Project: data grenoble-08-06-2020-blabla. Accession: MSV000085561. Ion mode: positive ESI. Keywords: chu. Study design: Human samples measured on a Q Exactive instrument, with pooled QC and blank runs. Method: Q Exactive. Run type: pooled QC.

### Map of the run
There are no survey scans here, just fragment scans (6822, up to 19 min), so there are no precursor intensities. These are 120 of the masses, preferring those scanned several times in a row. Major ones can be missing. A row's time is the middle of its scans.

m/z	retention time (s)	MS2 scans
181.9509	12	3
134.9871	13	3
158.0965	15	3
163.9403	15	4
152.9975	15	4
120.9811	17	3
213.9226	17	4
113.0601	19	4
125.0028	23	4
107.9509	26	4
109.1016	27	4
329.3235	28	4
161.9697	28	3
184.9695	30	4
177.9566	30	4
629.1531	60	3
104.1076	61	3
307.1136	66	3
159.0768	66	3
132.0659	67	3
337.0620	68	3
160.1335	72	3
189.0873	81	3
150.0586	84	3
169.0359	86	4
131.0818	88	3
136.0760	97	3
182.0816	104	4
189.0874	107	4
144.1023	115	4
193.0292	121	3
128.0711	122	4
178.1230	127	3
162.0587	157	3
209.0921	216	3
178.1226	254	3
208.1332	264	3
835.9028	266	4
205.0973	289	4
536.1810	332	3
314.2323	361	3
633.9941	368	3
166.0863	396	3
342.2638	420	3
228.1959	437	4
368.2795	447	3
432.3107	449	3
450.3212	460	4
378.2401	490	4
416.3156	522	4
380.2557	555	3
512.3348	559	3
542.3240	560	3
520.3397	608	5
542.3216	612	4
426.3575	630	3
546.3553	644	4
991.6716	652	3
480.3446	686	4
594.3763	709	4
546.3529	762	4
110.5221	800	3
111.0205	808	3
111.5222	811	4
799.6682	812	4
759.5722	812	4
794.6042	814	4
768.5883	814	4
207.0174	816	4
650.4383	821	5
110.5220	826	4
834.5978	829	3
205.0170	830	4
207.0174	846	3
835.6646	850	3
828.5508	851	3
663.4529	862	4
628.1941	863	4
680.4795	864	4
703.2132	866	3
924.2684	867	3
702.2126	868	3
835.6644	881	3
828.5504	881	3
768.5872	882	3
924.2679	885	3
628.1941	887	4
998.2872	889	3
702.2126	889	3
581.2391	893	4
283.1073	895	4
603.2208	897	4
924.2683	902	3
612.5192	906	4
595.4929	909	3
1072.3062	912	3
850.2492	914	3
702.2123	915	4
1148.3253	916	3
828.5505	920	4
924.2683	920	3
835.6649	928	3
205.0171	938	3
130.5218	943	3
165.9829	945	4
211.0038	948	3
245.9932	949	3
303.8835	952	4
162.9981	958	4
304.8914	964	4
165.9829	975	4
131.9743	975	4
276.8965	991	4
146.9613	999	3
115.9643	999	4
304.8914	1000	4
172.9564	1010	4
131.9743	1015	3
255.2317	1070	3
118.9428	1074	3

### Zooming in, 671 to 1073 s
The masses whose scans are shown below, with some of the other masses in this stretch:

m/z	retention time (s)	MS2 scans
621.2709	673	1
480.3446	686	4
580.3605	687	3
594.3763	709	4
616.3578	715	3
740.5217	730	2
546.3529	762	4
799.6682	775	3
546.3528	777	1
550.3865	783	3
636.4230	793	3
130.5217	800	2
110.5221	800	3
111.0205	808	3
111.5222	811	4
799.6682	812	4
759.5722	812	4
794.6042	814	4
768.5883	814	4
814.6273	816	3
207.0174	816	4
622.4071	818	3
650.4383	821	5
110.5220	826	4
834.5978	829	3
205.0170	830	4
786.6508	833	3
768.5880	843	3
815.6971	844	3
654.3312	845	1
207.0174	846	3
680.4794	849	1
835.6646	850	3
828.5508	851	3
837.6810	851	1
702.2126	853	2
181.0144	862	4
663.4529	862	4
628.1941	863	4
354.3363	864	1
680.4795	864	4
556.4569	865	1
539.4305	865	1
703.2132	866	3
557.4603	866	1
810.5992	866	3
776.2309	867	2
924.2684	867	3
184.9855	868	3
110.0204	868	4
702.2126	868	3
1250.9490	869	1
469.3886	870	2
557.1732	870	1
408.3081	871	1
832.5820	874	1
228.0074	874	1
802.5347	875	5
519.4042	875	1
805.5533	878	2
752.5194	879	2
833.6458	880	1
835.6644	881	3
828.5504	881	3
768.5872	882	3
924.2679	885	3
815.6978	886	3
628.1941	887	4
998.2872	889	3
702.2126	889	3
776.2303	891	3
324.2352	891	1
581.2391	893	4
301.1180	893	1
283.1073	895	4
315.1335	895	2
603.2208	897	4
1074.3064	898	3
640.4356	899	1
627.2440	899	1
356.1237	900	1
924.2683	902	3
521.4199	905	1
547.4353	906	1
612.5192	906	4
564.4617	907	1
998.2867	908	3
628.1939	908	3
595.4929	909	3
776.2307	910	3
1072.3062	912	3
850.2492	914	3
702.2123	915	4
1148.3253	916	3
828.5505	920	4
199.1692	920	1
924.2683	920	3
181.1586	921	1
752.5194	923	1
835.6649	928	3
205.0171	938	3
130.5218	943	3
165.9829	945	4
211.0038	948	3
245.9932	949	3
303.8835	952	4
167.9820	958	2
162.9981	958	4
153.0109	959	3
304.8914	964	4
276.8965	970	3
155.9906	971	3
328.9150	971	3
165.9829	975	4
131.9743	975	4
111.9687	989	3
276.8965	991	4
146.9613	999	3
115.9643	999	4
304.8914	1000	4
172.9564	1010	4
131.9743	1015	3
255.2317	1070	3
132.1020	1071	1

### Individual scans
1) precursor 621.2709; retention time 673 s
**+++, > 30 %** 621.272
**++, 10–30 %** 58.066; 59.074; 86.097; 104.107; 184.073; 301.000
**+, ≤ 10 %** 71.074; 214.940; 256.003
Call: Fragments with one fitting formula: 104.107 C5H14NO+, 86.097 C5H12N+. Often a marker: 104.107 (choline); isomers are possible. No formula scored well. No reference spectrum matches.

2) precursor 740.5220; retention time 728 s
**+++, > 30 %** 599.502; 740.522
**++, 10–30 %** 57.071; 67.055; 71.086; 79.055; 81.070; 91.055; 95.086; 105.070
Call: Ion formula C41H75NO8P+; adduct and structure open.
Assigned peaks: 57.071: C4H9+; 67.055: C5H7+; 71.086: C5H11+; 79.055: C6H7+; 81.070: C6H9+; 91.055: C7H7+; 95.086: C7H11+; 105.070: C8H9+; 740.522: C41H75NO8P+ precursor

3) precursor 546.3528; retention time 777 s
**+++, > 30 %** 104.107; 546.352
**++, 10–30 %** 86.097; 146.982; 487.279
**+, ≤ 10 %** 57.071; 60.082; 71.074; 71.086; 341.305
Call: Likely formula C26H54NO7P ([M+Na]+, ion C26H54NNaO7P+). Class: Glycerophospholipids.
Assigned peaks: 57.071: C4H9+; 60.082: C3H10N+; 71.086: C5H11+; 86.097: C5H12N+; 104.107: C5H14NO+; 146.982: C2H5NaO4P+; 341.305: C21H41O3+; 546.352: C26H54NNaO7P+ precursor

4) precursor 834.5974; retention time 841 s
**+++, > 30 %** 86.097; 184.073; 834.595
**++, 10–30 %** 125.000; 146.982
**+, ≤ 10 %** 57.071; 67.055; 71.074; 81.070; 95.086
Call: Fragments with one fitting formula: 95.086 C7H11+, 86.097 C5H12N+, 81.070 C6H9+, 67.055 C5H7+, 57.071 C4H9+. No formula scored well. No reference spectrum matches.

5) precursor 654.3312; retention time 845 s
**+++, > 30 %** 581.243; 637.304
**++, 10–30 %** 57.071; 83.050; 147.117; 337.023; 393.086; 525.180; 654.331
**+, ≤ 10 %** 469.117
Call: Best ion formula, uncertain: C33H54NO8P2+.

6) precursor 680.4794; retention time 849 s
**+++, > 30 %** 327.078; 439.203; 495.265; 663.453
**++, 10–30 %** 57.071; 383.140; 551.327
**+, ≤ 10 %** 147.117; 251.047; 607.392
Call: Best ion formula, uncertain: C42H67NO4P+.

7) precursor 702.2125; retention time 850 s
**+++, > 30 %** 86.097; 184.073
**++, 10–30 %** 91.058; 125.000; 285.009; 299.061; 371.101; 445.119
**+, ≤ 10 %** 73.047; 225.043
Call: Likely siloxane background ion. This scan alone may not settle the call.

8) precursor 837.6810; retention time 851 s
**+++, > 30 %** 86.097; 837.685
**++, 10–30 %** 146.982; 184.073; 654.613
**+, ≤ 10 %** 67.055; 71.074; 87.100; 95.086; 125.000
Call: Fragments with one fitting formula: 95.086 C7H11+, 86.097 C5H12N+. No formula scored well. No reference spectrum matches.

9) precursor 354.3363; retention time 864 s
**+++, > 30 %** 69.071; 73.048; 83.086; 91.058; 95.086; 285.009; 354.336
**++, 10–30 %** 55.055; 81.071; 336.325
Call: Best ion formula, uncertain: C22H44NO2+.
Assigned peaks: 55.055: C4H7+; 69.071: C5H9+; 81.071: C6H9+; 83.086: C6H11+; 95.086: C7H11+; 354.336: C22H44NO2+ precursor

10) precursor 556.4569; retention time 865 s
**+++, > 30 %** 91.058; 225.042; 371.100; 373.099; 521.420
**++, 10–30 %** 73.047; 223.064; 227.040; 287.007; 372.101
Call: Best ion formula, uncertain: C32H62NO6+. The call may need more than this one scan.

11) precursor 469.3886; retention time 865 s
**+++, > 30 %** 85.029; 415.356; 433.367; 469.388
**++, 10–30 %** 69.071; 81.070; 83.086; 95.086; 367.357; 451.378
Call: Fragments with one fitting formula: 95.086 C7H11+, 85.029 C4H5O2+, 83.086 C6H11+, 81.070 C6H9+, 69.071 C5H9+. No formula scored well. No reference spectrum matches.

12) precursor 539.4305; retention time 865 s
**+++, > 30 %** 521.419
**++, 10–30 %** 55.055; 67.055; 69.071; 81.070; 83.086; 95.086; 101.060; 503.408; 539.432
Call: Fragments with one fitting formula: 101.060 C5H9O2+, 95.086 C7H11+, 83.086 C6H11+, 81.070 C6H9+, 69.071 C5H9+, 67.055 C5H7+. No formula scored well. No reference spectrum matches.

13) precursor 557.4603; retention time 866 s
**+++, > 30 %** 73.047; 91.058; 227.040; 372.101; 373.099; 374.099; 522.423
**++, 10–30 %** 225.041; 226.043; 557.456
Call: No formula scored well. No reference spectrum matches.

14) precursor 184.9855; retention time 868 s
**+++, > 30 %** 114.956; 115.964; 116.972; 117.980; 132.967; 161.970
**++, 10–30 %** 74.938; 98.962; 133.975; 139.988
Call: Likely inorganic or metal-containing ion.

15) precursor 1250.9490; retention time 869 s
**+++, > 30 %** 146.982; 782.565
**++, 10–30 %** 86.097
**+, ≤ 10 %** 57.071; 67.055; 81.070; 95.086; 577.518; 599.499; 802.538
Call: Fragments with one fitting formula: 95.086 C7H11+, 86.097 C5H12N+, 81.070 C6H9+. No formula scored well. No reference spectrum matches.

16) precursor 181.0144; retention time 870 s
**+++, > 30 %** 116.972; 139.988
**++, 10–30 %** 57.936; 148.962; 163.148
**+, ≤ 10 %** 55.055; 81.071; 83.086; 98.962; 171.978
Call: Likely inorganic or metal-containing ion.

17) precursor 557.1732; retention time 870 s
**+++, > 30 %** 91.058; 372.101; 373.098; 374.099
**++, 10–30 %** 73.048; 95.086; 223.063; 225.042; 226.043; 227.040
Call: Fragments with one fitting formula: 95.086 C7H11+. No formula scored well. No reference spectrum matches.

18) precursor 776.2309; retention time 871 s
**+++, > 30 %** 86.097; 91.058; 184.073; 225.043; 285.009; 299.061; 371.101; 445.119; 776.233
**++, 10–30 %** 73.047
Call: Likely siloxane background ion.

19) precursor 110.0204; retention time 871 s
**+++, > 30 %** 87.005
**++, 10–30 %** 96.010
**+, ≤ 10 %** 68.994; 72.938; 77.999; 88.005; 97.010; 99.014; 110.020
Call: Likely inorganic or metal-containing ion. This scan alone may not settle the call.

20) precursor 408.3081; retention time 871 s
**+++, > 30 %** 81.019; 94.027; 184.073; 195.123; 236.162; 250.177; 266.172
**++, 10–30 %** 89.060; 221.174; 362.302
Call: Fragments with one fitting formula: 89.060 C4H9O2+. Often a marker: 89.060 (polyethylene glycol unit); isomers are possible. No formula scored well. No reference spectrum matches.

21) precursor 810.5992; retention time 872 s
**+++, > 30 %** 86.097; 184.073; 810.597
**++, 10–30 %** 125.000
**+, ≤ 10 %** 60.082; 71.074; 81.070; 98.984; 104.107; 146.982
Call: Fragments with one fitting formula: 86.097 C5H12N+, 60.082 C3H10N+. No formula scored well. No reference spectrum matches.

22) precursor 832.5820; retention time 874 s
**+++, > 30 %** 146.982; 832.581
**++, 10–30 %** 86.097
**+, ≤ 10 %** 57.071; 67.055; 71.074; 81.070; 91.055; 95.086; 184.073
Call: Likely formula C46H84NO8P ([M+Na]+, ion C46H84NNaO8P+).
Assigned peaks: 57.071: C4H9+; 67.055: C5H7+; 81.070: C6H9+; 86.097: C5H12N+; 91.055: C7H7+; 95.086: C7H11+; 146.982: C2H5NaO4P+; 832.581: C46H84NNaO8P+ precursor

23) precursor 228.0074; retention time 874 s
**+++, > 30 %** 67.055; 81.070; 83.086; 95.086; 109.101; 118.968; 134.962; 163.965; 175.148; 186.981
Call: Likely inorganic or metal-containing ion. This scan alone may not settle the call.

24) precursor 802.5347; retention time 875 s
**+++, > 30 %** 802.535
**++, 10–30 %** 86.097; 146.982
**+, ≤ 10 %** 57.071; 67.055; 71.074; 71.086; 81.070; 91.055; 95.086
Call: Ion formula C44H78NNaO8P+; adduct and structure open.
Assigned peaks: 57.071: C4H9+; 67.055: C5H7+; 71.086: C5H11+; 81.070: C6H9+; 86.097: C5H12N+; 91.055: C7H7+; 95.086: C7H11+; 146.982: C2H5NaO4P+; 802.535: C44H78NNaO8P+ precursor

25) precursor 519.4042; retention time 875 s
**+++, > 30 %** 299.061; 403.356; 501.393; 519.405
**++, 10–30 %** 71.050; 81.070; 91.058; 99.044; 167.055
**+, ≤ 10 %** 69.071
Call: Best ion formula, uncertain: C32H55O5+.

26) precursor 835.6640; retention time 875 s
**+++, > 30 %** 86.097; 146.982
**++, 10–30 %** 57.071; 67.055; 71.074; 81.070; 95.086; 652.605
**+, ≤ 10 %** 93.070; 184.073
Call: Best ion formula, uncertain: C47H93N2NaO6P+.
Assigned peaks: 57.071: C4H9+; 67.055: C5H7+; 81.070: C6H9+; 86.097: C5H12N+; 93.070: C7H9+; 95.086: C7H11+; 146.982: C2H5NaO4P+

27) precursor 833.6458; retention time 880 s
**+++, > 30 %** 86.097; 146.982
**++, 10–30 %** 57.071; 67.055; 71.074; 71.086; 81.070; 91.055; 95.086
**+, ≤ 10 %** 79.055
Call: Fragments with one fitting formula: 95.086 C7H11+, 91.055 C7H7+, 86.097 C5H12N+, 81.070 C6H9+, 79.055 C6H7+, 71.086 C5H11+, 67.055 C5H7+. Often a marker: 91.055 (benzyl or tropylium); isomers are possible. No formula scored well. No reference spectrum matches.

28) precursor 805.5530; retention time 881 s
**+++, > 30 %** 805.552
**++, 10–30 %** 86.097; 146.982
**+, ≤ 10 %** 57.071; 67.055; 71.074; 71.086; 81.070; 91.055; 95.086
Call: Best ion formula, uncertain: C44H80NNaO8P+. What was isolated is the M+1 isotope of that ion.

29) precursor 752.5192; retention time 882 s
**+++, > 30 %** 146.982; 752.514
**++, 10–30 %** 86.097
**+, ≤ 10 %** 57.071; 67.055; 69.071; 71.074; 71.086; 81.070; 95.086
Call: Fragments with one fitting formula: 95.086 C7H11+, 86.097 C5H12N+, 81.070 C6H9+, 71.086 C5H11+, 69.071 C5H9+, 67.055 C5H7+. No formula scored well. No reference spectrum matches.

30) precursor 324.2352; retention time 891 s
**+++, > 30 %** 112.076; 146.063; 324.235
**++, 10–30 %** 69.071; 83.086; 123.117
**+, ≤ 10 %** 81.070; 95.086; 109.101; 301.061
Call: Best ion formula, uncertain: C19H34NOS+.
Assigned peaks: 69.071: C5H9+; 81.070: C6H9+; 83.086: C6H11+; 95.086: C7H11+; 109.101: C8H13+; 112.076: C6H10NO+; 123.117: C9H15+; 146.063: C6H12NOS+; 324.235: C19H34NOS+ precursor

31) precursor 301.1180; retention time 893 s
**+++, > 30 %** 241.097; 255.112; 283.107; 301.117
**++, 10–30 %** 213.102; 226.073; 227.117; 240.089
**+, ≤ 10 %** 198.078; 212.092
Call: Precursor loses H2O to 283.107, CH2O2 to 255.112, C2H4O2 to 241.097, C2H2O3 to 227.117. No formula scored well. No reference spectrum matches.

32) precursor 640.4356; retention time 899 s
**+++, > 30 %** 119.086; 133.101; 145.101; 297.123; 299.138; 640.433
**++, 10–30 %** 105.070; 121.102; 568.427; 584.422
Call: Best ion formula, uncertain: C42H58NO4+.
Assigned peaks: 105.070: C8H9+; 119.086: C9H11+; 121.102: C9H13+; 133.101: C10H13+; 145.101: C11H13+; 568.427: C40H56O2+•; 640.433: C42H58NO4+ precursor

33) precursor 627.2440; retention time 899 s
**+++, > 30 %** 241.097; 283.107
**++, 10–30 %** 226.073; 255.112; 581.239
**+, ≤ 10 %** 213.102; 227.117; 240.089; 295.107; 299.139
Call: Candidate ion formulas, none certain: C31H41ClN2NaO8+, score 0.09. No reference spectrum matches.

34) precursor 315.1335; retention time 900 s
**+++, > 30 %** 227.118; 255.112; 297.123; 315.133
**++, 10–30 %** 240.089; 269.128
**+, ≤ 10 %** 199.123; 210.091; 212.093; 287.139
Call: Likely formula C17H18N2O4 ([M+H]+, ion C17H19N2O4+).

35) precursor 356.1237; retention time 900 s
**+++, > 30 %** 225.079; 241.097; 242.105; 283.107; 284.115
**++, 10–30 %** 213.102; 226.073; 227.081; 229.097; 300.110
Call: No formula scored well. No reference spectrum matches.

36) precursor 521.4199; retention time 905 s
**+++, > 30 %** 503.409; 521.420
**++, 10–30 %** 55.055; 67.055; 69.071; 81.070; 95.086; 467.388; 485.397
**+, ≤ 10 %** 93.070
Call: Fragments with one fitting formula: 95.086 C7H11+, 93.070 C7H9+, 81.070 C6H9+, 69.071 C5H9+, 67.055 C5H7+. No formula scored well. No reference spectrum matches.

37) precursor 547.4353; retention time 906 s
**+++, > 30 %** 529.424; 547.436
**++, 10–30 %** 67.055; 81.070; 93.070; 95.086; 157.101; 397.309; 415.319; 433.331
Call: Best ion formula, uncertain: C34H59O5+.
Assigned peaks: 67.055: C5H7+; 81.070: C6H9+; 93.070: C7H9+; 95.086: C7H11+; 157.101: C12H13+; 547.436: C34H59O5+ precursor

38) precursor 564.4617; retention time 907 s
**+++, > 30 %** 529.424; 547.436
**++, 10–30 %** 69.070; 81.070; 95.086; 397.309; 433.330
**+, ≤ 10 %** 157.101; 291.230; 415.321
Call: Fragments with one fitting formula: 95.086 C7H11+, 81.070 C6H9+, 69.070 C5H9+. No formula scored well. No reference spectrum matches.

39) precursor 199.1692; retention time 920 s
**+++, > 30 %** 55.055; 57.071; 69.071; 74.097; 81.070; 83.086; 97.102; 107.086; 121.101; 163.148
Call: Ion formula C12H23O2+; adduct and structure open.
Assigned peaks: 55.055: C4H7+; 57.071: C4H9+; 69.071: C5H9+; 81.070: C6H9+; 83.086: C6H11+; 97.102: C7H13+; 107.086: C8H11+; 121.101: C9H13+; 163.148: C12H19+ (2 H2O lost)

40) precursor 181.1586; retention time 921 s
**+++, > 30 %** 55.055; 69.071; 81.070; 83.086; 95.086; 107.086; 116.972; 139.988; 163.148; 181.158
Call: Ion formula C12H21O+; adduct and structure open.
Assigned peaks: 55.055: C4H7+; 69.071: C5H9+; 81.070: C6H9+; 83.086: C6H11+ (C6H10O lost); 95.086: C7H11+ (C5H10O lost); 107.086: C8H11+ (C4H10O lost); 163.148: C12H19+ (H2O lost); 181.158: C12H21O+ precursor

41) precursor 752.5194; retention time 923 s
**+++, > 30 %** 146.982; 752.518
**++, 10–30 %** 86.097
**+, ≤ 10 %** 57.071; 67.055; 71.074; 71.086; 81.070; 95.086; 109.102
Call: Fragments with one fitting formula: 109.102 C8H13+, 95.086 C7H11+, 86.097 C5H12N+, 81.070 C6H9+, 71.086 C5H11+, 67.055 C5H7+. Often a marker: 86.097 (leucine or isoleucine immonium); isomers are possible. No formula scored well. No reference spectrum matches.

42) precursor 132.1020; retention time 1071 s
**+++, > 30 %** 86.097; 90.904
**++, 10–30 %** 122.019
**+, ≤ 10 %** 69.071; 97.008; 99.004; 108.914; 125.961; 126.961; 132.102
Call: [M+H]+ of C6H13NO2; a weak lead is Leucine, CC(C)CC(N)C(=O)O or something close to it. Class: Carboxylic acids and derivatives.
Assigned peaks: 69.071: C5H9+ (CH5NO2 lost); 86.097: C5H12N+ (CH2O2 lost); 132.102: C6H14NO2+ precursor

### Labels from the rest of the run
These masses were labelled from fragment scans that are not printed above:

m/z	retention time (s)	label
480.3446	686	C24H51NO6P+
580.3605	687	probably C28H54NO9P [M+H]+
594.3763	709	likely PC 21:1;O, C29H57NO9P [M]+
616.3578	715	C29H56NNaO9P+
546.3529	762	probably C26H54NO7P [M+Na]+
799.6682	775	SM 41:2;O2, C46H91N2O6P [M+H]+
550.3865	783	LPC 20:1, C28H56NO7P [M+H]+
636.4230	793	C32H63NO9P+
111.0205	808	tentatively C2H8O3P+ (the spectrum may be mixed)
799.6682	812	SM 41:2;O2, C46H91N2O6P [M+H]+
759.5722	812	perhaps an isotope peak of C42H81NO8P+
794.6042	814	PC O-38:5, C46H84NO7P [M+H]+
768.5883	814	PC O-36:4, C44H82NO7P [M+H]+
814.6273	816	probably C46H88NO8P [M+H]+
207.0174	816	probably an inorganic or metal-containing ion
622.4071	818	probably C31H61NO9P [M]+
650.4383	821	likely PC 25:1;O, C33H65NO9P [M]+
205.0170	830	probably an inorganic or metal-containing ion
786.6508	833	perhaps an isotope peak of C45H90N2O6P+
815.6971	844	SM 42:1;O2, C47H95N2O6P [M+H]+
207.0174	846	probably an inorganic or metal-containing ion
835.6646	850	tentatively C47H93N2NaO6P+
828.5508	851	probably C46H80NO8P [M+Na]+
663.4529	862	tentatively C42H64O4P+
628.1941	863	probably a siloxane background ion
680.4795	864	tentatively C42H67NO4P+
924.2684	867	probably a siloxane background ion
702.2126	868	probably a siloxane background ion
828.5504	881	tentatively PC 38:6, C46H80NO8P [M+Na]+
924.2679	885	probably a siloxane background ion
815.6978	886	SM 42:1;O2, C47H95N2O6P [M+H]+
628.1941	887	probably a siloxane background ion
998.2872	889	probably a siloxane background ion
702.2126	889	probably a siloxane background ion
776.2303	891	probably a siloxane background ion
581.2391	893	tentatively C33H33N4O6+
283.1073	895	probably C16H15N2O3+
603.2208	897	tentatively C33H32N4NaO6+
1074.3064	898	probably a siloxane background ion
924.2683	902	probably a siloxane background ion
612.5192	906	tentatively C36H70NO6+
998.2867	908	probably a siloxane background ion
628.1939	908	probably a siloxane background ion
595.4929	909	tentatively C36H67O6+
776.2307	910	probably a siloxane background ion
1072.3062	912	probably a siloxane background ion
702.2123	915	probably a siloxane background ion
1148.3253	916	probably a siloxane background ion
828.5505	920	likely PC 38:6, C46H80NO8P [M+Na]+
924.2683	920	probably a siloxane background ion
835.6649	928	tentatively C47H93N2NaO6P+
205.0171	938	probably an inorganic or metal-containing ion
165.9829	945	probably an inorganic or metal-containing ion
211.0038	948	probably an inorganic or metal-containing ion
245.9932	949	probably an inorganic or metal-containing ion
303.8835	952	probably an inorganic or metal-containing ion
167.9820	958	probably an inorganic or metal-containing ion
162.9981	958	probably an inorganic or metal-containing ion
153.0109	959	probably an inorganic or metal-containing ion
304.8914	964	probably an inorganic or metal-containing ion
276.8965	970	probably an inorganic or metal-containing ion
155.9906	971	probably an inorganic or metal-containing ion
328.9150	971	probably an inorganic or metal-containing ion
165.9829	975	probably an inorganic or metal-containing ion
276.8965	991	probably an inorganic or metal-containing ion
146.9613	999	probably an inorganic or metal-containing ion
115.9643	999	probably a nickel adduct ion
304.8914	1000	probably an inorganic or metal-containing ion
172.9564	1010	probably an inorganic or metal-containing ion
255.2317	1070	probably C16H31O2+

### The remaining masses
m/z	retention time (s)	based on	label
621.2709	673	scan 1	not assigned
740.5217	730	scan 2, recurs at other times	C41H75NO8P+ (perhaps background, or a peak's tail)
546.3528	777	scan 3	probably C26H54NO7P [M+Na]+
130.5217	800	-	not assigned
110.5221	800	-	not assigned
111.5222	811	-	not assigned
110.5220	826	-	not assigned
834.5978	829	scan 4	not assigned
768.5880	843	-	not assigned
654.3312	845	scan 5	tentatively C33H54NO8P2+
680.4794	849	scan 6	tentatively C42H67NO4P+
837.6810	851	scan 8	not assigned
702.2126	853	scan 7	probably a siloxane background ion
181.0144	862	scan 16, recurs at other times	probably an inorganic or metal-containing ion (perhaps background, or a peak's tail)
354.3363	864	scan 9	tentatively C22H44NO2+
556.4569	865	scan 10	tentatively C32H62NO6+
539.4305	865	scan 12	not assigned
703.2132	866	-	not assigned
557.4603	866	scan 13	not assigned
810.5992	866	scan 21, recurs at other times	not assigned (perhaps background, or a peak's tail)
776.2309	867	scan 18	probably a siloxane background ion
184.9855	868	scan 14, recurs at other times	probably an inorganic or metal-containing ion (perhaps background, or a peak's tail)
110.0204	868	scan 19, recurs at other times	probably an inorganic or metal-containing ion (perhaps background, or a peak's tail)
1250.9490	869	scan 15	not assigned
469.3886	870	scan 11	not assigned
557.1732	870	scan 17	not assigned
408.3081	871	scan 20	not assigned
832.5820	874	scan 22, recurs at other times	probably C46H84NO8P [M+Na]+ (perhaps background, or a peak's tail)
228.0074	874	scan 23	probably an inorganic or metal-containing ion
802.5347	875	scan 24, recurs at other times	C44H78NNaO8P+ (perhaps background, or a peak's tail)
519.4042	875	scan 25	tentatively C32H55O5+
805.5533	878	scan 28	perhaps an isotope peak of C44H80NNaO8P+
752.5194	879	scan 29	not assigned
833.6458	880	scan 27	not assigned
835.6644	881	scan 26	tentatively C47H93N2NaO6P+
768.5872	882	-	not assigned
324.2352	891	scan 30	tentatively C19H34NOS+
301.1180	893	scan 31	not assigned
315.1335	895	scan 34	probably C17H18N2O4 [M+H]+
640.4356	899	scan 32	tentatively C42H58NO4+
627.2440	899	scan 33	not assigned
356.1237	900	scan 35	not assigned
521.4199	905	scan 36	not assigned
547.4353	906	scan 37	tentatively C34H59O5+
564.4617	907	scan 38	not assigned
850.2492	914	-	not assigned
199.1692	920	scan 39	C12H23O2+
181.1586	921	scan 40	C12H21O+
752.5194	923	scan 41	not assigned
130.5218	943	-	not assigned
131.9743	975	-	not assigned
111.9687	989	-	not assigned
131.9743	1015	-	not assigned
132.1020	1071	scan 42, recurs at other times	tentatively Leucine or an isomer, C6H13NO2 [M+H]+ (perhaps background, or a peak's tail)